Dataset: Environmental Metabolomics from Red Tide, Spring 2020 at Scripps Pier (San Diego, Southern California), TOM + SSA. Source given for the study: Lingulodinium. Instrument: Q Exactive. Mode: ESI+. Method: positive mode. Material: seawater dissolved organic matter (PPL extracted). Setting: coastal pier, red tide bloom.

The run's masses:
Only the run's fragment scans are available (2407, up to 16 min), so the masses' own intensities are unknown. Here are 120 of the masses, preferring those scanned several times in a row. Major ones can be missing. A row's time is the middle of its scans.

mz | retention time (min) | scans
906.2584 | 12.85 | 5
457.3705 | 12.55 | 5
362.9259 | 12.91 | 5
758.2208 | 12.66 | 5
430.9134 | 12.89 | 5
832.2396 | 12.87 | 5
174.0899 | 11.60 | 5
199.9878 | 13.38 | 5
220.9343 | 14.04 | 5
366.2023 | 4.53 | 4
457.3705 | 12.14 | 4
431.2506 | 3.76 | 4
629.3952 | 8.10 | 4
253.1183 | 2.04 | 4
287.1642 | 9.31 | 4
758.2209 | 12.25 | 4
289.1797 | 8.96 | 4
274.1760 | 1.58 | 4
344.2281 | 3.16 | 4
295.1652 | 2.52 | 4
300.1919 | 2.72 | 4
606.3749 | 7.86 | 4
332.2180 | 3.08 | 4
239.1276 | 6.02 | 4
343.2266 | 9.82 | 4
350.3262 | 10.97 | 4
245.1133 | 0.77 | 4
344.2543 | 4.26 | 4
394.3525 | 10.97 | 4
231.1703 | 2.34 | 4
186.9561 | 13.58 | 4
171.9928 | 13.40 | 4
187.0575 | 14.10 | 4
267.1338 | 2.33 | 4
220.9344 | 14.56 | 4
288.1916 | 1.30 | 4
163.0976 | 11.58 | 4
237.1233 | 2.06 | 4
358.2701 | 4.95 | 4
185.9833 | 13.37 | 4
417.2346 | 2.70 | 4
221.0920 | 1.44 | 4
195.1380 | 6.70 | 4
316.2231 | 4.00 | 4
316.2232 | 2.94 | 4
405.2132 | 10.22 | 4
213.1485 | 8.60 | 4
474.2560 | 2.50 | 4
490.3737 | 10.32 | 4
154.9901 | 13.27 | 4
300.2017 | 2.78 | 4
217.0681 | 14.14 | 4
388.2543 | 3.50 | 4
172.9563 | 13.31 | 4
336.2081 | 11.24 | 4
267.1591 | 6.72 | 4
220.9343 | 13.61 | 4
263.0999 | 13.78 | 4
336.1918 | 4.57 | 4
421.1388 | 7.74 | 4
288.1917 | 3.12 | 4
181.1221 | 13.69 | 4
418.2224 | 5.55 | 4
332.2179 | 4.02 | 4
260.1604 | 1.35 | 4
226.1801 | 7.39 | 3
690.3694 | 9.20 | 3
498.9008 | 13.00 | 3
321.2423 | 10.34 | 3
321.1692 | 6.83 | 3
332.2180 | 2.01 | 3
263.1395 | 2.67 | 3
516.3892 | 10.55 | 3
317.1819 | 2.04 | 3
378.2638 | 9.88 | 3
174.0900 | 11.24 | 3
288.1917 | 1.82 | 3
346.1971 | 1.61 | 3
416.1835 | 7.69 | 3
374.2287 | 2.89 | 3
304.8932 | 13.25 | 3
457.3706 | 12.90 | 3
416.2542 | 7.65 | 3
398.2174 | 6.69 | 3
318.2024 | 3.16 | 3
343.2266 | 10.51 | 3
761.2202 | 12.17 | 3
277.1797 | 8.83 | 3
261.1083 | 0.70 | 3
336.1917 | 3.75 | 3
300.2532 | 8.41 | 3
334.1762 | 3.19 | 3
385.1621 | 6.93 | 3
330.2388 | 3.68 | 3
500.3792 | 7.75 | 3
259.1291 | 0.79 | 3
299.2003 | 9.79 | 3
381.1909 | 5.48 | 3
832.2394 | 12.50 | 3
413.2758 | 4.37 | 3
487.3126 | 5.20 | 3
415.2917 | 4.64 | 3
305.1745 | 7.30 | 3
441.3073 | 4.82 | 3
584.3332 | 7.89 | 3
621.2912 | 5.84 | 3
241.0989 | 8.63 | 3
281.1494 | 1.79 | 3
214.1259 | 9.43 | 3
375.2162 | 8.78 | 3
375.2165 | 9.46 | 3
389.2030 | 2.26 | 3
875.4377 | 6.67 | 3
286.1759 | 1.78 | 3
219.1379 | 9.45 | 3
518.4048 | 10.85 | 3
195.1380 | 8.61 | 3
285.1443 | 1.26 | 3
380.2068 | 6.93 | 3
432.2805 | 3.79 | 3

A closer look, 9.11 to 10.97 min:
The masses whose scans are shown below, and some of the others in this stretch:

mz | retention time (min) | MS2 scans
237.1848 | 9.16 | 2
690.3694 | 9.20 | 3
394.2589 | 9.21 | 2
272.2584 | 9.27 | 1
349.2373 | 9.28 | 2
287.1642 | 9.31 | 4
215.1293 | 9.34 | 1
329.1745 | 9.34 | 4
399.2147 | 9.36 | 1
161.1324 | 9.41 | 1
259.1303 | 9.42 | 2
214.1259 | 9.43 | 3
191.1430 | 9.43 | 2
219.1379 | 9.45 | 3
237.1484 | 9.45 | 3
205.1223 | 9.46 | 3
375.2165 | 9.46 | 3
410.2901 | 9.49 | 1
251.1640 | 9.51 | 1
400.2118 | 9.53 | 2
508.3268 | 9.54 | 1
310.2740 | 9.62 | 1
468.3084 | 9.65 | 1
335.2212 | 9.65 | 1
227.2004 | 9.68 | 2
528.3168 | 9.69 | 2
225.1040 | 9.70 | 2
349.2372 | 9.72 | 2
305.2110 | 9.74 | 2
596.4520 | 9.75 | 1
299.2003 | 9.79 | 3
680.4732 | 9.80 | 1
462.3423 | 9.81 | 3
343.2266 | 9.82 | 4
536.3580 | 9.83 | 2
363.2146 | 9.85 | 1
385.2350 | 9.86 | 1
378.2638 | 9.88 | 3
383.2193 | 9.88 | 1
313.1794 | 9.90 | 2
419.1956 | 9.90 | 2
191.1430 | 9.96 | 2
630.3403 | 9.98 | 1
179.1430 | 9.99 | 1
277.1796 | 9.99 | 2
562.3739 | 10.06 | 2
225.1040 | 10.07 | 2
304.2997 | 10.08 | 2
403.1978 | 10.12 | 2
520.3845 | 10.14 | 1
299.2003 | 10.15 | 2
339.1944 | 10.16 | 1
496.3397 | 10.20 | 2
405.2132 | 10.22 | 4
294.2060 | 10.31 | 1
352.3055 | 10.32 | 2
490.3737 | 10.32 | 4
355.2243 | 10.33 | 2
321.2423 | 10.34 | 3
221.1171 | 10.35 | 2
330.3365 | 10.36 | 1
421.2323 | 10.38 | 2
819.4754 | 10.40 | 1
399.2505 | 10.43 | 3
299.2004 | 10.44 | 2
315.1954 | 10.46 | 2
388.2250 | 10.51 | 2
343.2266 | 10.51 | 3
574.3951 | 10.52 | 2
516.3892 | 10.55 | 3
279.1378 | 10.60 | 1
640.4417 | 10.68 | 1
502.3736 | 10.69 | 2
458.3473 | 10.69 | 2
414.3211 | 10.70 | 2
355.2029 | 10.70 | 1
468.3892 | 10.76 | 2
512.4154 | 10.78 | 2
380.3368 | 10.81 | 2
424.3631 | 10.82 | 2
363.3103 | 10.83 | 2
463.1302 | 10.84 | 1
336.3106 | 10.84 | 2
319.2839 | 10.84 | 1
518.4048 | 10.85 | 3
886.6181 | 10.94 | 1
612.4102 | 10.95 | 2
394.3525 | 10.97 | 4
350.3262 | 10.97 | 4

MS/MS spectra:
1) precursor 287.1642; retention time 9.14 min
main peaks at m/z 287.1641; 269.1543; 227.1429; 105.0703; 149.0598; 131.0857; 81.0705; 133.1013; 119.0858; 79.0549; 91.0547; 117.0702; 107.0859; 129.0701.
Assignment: Fragments: 269.1543 C18H21O2+, 227.1429 C16H19O+, 149.0598 C9H9O2+, 105.0703 C8H9+. Composition C18H23O3+; not identified further.

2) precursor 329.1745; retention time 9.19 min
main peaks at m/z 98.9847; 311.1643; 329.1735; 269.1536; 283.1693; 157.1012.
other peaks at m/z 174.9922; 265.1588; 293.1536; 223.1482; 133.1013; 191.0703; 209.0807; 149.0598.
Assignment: Fragments: 311.1643 C20H23O3+, 293.1536 C20H21O2+, 283.1693 C19H23O2+, 269.1536 C18H21O2+, 265.1588 C19H21O+, 157.1012 C12H13+. Composition C20H25O4+; not identified further. Much of the strong signal is not assigned to this ion.

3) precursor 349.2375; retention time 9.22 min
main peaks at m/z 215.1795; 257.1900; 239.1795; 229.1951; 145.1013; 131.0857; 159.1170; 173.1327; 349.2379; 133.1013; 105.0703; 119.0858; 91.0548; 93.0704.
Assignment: Assigned ions: 257.1900 C18H25O+, 239.1795 C18H23+, 215.1795 C16H23+. Composition C21H33O4+; not identified further.

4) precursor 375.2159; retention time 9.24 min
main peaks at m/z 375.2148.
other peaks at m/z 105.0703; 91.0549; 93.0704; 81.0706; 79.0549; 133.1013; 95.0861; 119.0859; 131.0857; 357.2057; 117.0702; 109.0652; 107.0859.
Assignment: Fragment formulas: 105.0703 C8H9+, 93.0704 C7H9+, 91.0549 C7H7+, 81.0706 C6H9+. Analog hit: Bufarenogin | CC12CCC(O)CC1CCC1C2C(=O)C(O)C2(C)C(c3ccc(=O)oc3)CCC12O | [M+H]+ | delta -42.0106 | -C2H2O. Formula C22H30O5, [M+H]+. The formula is firmer than the structure.

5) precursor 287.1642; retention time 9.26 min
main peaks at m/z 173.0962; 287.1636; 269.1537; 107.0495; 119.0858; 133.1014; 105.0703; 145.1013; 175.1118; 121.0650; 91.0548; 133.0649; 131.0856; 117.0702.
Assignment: Fragments: 269.1537 C18H21O2+, 173.0962 C12H13O+, 107.0495 C7H7O+. Composition C18H23O3+; not identified further.

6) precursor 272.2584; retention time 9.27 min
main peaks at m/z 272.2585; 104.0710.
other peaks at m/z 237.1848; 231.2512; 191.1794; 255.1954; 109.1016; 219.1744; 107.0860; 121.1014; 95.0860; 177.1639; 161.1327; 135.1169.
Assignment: Fragments: 191.1794 C14H23+, 109.1016 C8H13+, 104.0710 C4H10NO2+. Composition C16H34NO2+; not identified further.

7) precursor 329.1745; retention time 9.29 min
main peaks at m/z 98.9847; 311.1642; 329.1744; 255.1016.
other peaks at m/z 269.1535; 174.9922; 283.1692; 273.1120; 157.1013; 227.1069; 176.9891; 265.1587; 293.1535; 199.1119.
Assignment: Assigned product ions: 311.1642 C20H23O3+, 255.1016 C16H15O3+. Composition C20H25O4+; not identified further.

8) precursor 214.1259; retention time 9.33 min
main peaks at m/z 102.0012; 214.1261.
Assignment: [M+H]+ of C11H19NOS: Octhilinone, CCCCCCCCn1sccc1=O.
Structure candidates for C11H19NOS [M+H]+, most likely first: Octhilinone, CCCCCCCCn1sccc1=O: 93%; other: 7%

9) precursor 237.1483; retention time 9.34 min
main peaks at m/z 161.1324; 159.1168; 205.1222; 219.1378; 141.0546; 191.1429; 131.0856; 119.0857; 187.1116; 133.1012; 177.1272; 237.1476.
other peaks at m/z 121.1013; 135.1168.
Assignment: Fragment formulas: 161.1324 C12H17+, 159.1168 C12H15+. C14H21O3+; most likely C14H20O3 as [M+H]+. No structure assigned.

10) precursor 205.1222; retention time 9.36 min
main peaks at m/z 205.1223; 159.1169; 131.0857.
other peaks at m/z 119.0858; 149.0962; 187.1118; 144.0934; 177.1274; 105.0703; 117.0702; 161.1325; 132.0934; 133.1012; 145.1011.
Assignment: Assigned ions: 159.1169 C12H15+, 131.0857 C10H11+, 119.0858 C9H11+. Composition C13H17O2+; not identified further.

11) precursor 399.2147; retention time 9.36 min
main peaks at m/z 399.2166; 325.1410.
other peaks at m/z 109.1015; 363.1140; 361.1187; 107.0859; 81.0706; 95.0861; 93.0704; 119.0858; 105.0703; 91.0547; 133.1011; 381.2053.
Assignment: Assigned product ions: 325.1410 C18H22NaO4+, 109.1015 C8H13+, 107.0859 C8H11+, 81.0706 C6H9+. Tentative composition C22H32NaO5+.

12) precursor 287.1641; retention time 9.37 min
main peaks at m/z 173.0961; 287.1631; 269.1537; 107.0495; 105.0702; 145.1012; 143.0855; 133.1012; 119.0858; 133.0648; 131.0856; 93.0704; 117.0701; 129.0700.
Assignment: Peaks explained: 269.1537 C18H21O2+, 173.0961 C12H13O+, 145.1012 C11H13+, 143.0855 C11H11+, 107.0495 C7H7O+, 105.0702 C8H9+. Composition C18H23O3+; not identified further.

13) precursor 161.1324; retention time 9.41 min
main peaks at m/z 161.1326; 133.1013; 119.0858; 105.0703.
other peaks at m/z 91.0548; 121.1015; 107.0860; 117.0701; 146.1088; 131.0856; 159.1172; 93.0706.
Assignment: Assigned product ions: 133.1013 C10H13+, 121.1015 C9H13+, 119.0858 C9H11+, 107.0860 C8H11+, 105.0703 C8H9+, 91.0548 C7H7+. Composition C12H17+; not identified further.

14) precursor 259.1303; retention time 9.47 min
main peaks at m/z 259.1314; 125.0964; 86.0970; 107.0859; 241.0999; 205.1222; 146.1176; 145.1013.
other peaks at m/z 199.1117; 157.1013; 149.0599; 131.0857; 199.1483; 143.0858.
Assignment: Comes out with scan 9, and the two masses fit one molecule, C14H20O3, as [M+H]+ there and [M+Na]+ here. Without that clue: Small ions: 146.1176 C7H16NO2+, 145.1013 C11H13+, 125.0964 C8H13O+, 107.0859 C8H11+, 86.0970 C5H12N+. Possible markers: 86.0970 (leucine or isoleucine immonium).

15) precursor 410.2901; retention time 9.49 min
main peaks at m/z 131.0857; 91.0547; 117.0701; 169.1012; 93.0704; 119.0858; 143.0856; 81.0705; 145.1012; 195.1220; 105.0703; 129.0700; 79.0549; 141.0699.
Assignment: Assigned ions: 169.1012 C13H13+, 131.0857 C10H11+, 119.0858 C9H11+, 117.0701 C9H9+, 93.0704 C7H9+, 91.0547 C7H7+. C23H40NO5+; most likely C23H36O5 as [M+NH4]+. No structure assigned.

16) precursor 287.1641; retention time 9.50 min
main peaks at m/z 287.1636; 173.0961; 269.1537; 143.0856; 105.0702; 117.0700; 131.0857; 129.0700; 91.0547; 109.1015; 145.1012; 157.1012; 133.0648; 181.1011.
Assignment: Assigned product ions: 269.1537 C18H21O2+, 173.0961 C12H13O+, 143.0856 C11H11+, 131.0857 C10H11+, 117.0700 C9H9+, 105.0702 C8H9+. Composition C18H23O3+; not identified further.

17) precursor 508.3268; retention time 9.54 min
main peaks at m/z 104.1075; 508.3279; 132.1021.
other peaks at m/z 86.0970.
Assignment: Assigned product ions: 132.1021 C6H14NO2+, 104.1075 C5H14NO+. Composition C28H46NO7+; not identified further.

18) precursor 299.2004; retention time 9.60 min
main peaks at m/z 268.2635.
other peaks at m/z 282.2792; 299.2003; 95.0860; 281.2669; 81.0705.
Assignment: Fragments: 95.0860 C7H11+, 81.0705 C6H9+. Composition C20H27O2+; not identified further. Much of the strong signal is not assigned to this ion.

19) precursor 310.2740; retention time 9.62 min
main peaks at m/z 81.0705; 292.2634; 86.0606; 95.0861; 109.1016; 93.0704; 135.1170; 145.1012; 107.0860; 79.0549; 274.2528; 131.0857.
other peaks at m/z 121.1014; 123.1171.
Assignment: Fragment formulas: 292.2634 C19H34NO+, 109.1016 C8H13+, 95.0861 C7H11+, 93.0704 C7H9+, 86.0606 C4H8NO+, 81.0705 C6H9+. Composition C19H36NO2+; not identified further.

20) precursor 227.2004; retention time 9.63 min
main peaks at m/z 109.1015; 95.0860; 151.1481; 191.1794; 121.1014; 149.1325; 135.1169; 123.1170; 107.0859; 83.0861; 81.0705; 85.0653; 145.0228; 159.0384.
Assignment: Composition C14H27O2+; not identified further.

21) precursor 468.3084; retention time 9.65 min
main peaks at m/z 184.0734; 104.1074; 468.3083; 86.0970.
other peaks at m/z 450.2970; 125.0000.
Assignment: Fragments: 184.0734 C5H15NO4P+, 125.0000 C2H6O4P+, 104.1074 C5H14NO+, 86.0970 C5H12N+. Level 3: LPC 14:0 | C22H46NO7P | [M+H]+.

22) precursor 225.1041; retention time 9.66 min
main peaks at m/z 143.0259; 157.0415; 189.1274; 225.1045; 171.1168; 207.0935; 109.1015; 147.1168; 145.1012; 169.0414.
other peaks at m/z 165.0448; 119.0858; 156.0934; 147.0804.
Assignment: Assigned product ions: 157.0415 C8H10ClO+, 143.0259 C7H8ClO+. C13H18ClO+; most likely C13H17ClO as [M+H]+. No structure assigned.

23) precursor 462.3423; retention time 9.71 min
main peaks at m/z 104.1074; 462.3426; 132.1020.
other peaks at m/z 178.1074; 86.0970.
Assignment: Peaks explained: 178.1074 C7H16NO4+, 132.1020 C6H14NO2+, 104.1074 C5H14NO+, 86.0970 C5H12N+. Composition C24H48NO7+; not identified further.

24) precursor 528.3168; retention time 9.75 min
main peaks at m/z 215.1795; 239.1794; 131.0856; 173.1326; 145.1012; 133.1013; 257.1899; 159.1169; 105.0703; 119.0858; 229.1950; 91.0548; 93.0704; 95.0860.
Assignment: Peaks explained: 239.1794 C18H23+, 215.1795 C16H23+. Tentative composition C27H46NO9+.

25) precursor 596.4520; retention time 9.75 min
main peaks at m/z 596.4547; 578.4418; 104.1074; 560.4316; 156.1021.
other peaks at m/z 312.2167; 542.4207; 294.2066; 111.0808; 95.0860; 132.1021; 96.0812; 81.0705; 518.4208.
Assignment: Fragment formulas: 578.4418 C34H60NO6+, 560.4316 C34H58NO5+, 156.1021 C8H14NO2+, 104.1074 C5H14NO+. Composition C34H62NO7+; not identified further.

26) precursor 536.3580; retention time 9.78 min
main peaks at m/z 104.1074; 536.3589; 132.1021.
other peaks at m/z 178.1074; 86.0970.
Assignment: Fragment formulas: 178.1074 C7H16NO4+, 132.1021 C6H14NO2+, 104.1074 C5H14NO+, 86.0970 C5H12N+. Precursor ion composition C30H50NO7+; no structure assigned.

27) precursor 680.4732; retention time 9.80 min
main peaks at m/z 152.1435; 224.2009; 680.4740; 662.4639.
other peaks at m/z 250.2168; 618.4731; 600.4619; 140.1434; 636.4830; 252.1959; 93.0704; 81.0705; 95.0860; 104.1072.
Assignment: Tentative composition C38H66NO9+.

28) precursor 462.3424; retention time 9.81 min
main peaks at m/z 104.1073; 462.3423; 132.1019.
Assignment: Assigned product ions: 132.1019 C6H14NO2+, 104.1073 C5H14NO+. Tentatively LDGCC 14:0, CCCCCCCCCCCCCC(=O)OCC(O)COC(OCC[N+](C)(C)C)C(=O)[O-] or a related isomer (C24H47NO7, [M+H]+).

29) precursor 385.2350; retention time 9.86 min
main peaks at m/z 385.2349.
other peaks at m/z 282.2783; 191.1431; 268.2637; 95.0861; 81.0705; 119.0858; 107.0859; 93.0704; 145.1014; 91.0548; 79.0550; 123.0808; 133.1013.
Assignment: Small ions: 145.1014 C11H13+, 119.0858 C9H11+, 107.0859 C8H11+, 95.0861 C7H11+, 93.0704 C7H9+.

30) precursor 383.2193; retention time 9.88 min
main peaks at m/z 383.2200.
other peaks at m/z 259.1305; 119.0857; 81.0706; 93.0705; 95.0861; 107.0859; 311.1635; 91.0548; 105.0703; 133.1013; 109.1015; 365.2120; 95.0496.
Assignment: [M+Na]+ of C22H32O4; best candidate, uncertain: Iloprost, CC#CCC(C)C(O)C=CC1C(O)CC2CC(=CCCCC(=O)O)CC21. Another ion of the same compound would help confirm this.

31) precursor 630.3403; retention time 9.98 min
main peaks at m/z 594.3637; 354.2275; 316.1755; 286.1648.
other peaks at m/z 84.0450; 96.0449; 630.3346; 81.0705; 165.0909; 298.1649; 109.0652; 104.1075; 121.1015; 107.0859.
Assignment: Small ions: 109.0652 C7H9O+, 104.1075 C5H14NO+, 96.0449 C5H6NO+, 84.0450 C4H6NO+.

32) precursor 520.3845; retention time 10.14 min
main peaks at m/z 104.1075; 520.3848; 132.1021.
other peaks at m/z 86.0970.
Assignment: Formula candidates: C27H54NO8+, score 0.79. Small ions: 132.1021 C6H14NO2+, 104.1075 C5H14NO+. Possible markers: 104.1075 (choline).

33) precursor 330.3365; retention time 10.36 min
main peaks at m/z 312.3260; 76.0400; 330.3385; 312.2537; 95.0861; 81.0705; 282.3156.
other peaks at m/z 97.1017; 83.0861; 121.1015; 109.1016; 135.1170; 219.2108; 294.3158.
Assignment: Assigned product ions: 312.3260 C20H42NO+, 95.0861 C7H11+, 81.0705 C6H9+, 76.0400 C2H6NO2+. C20H44NO2+; most likely C20H43NO2 as [M+H]+. No structure assigned.

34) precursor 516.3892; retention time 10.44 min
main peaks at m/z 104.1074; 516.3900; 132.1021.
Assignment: Fragments: 132.1021 C6H14NO2+, 104.1074 C5H14NO+. Tentatively LDGCC 18:1, CCCCCCCCC=CCCCCCCCC(=O)OCC(O)COC(OCC[N+](C)(C)C)C(=O)[O-] or a related isomer (C28H53NO7, [M+H]+).

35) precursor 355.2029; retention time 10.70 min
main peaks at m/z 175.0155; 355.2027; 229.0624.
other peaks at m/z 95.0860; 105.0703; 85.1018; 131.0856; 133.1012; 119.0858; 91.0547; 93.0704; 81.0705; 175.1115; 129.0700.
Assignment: Assigned product ions: 229.0624 C10H14O4P+, 175.0155 C6H8O4P+, 95.0860 C7H11+. C19H32O4P+; most likely C19H31O4P as [M+H]+. No structure assigned. Likely class: Organic phosphoric acids and derivatives.

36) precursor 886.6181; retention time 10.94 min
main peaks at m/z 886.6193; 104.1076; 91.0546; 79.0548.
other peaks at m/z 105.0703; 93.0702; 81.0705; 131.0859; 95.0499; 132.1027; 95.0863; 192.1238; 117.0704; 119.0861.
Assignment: Fragments: 104.1076 C5H14NO+, 91.0546 C7H7+. Tentative composition C55H84NO8+.

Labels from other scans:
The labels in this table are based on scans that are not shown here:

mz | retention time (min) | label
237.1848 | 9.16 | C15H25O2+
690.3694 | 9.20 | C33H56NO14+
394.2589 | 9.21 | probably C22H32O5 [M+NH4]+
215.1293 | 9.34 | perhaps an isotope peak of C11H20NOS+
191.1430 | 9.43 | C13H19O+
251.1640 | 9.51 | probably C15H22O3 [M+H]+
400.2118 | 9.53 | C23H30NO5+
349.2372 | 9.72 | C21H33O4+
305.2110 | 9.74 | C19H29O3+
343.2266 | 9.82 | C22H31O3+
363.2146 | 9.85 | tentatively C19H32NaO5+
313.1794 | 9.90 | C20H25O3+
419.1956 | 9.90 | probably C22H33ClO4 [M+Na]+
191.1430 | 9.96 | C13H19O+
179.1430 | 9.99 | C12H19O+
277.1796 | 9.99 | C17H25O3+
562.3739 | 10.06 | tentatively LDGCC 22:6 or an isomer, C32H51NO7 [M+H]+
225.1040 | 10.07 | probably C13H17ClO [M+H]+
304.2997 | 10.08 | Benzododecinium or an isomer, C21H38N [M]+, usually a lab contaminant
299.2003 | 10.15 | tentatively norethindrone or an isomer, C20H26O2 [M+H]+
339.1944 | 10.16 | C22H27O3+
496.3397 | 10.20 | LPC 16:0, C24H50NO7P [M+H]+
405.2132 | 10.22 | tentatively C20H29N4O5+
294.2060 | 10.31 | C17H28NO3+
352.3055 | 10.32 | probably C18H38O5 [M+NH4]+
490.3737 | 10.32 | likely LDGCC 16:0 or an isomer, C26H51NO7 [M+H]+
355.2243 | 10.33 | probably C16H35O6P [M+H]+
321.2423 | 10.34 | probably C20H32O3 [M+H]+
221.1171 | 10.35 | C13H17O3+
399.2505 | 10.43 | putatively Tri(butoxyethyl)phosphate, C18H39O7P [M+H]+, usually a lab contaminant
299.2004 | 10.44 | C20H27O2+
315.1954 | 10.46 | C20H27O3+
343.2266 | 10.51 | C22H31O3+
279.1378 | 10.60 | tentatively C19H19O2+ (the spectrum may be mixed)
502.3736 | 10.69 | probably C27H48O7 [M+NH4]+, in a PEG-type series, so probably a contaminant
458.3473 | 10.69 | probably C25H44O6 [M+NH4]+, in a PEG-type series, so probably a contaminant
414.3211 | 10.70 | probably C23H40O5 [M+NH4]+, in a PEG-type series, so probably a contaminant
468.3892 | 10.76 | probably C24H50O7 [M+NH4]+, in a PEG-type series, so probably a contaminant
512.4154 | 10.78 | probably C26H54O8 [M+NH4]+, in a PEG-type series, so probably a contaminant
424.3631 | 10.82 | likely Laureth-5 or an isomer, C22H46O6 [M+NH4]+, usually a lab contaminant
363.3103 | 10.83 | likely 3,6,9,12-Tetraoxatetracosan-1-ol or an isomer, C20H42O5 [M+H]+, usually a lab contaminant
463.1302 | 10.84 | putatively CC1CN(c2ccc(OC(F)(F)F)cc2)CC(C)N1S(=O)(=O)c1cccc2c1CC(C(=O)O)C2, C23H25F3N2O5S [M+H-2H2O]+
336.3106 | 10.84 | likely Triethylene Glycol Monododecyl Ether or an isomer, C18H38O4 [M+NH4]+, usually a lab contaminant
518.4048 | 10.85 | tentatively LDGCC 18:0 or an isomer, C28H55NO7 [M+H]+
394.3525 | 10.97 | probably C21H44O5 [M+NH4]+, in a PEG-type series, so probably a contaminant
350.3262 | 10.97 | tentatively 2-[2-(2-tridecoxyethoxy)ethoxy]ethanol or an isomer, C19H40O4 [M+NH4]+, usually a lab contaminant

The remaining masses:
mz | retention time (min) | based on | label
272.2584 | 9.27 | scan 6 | C16H34NO2+
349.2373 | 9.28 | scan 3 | C21H33O4+
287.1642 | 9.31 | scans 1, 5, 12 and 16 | C18H23O3+
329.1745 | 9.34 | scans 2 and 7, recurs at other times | probably C20H25O4+ (the spectrum may be mixed) (perhaps background, or a peak's tail)
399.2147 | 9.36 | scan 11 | tentatively C22H32NaO5+
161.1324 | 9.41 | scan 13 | C12H17+
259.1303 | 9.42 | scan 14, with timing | probably [M+Na]+ of the molecule that gives 237.1484 (C14H20O3)
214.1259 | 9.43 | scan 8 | Octhilinone, C11H19NOS [M+H]+, usually a lab contaminant
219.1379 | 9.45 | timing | probably [M+H-H2O]+ of the molecule that gives 237.1484 (C14H20O3)
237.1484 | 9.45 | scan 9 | probably C14H20O3 [M+H]+
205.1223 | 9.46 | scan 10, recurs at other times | C13H17O2+ (perhaps background, or a peak's tail)
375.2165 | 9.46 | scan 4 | probably C22H30O5 [M+H]+
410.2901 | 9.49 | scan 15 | probably C23H36O5 [M+NH4]+
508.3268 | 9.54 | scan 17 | C28H46NO7+
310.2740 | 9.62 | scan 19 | C19H36NO2+
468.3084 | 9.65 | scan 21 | LPC 14:0, C22H46NO7P [M+H]+
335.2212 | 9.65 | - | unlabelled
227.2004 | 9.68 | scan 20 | C14H27O2+
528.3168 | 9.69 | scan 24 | tentatively C27H46NO9+
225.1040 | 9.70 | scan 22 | probably C13H17ClO [M+H]+
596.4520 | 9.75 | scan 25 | C34H62NO7+
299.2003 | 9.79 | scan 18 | probably C20H27O2+ (the spectrum may be mixed)
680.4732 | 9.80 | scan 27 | tentatively C38H66NO9+
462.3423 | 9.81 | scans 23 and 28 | tentatively LDGCC 14:0 or an isomer, C24H47NO7 [M+H]+
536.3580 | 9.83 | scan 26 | C30H50NO7+
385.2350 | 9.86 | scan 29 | unlabelled
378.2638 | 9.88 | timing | probably [M+NH4]+ of the molecule that gives 383.2193 (tentatively Iloprost)
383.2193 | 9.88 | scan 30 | tentatively Iloprost, C22H32O4 [M+Na]+
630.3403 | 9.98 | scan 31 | unlabelled
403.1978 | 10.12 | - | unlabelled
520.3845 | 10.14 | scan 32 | unlabelled
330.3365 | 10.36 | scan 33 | probably C20H43NO2 [M+H]+
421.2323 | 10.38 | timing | probably [M+Na]+ of the molecule that gives 399.2505 (putatively Tri(butoxyethyl)phosphate), usually a lab contaminant
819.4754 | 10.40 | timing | probably [2M+Na]+ of the molecule that gives 399.2505 (putatively Tri(butoxyethyl)phosphate), usually a lab contaminant
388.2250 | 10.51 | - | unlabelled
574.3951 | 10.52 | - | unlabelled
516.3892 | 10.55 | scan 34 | tentatively LDGCC 18:1 or an isomer, C28H53NO7 [M+H]+
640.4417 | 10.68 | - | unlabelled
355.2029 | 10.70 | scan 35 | probably C19H31O4P [M+H]+
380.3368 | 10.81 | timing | probably [M+NH4]+ of the molecule that gives 363.3103 (likely 3,6,9,12-Tetraoxatetracosan-1-ol or an isomer), usually a lab contaminant
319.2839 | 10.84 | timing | probably [M+H]+ of the molecule that gives 336.3106 (likely Triethylene Glycol Monododecyl Ether or an isomer), usually a lab contaminant
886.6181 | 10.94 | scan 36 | tentatively C55H84NO8+
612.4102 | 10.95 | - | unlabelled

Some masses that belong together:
- At 9.45 min, 3 masses probably come from one molecule, C14H20O3: 237.1484 [M+H]+, 259.1303 [M+Na]+ and 219.1379 [M+H-H2O]+.
- At 9.88 min, 2 masses probably come from one molecule, tentatively Iloprost (C22H32O4): 383.2193 [M+Na]+ and 378.2638 [M+NH4]+.
- At 10.43 min, 3 masses probably come from one molecule, putatively Tri(butoxyethyl)phosphate (C18H39O7P), usually a lab contaminant: 399.2505 [M+H]+, 421.2323 [M+Na]+ and 819.4754 [2M+Na]+.
- At 10.83 min, 2 masses probably come from one molecule, likely 3,6,9,12-Tetraoxatetracosan-1-ol or an isomer (C20H42O5), usually a lab contaminant: 363.3103 [M+H]+ and 380.3368 [M+NH4]+.
- At 10.84 min, 2 masses probably come from one molecule, likely Triethylene Glycol Monododecyl Ether or an isomer (C18H38O4), usually a lab contaminant: 336.3106 [M+NH4]+ and 319.2839 [M+H]+.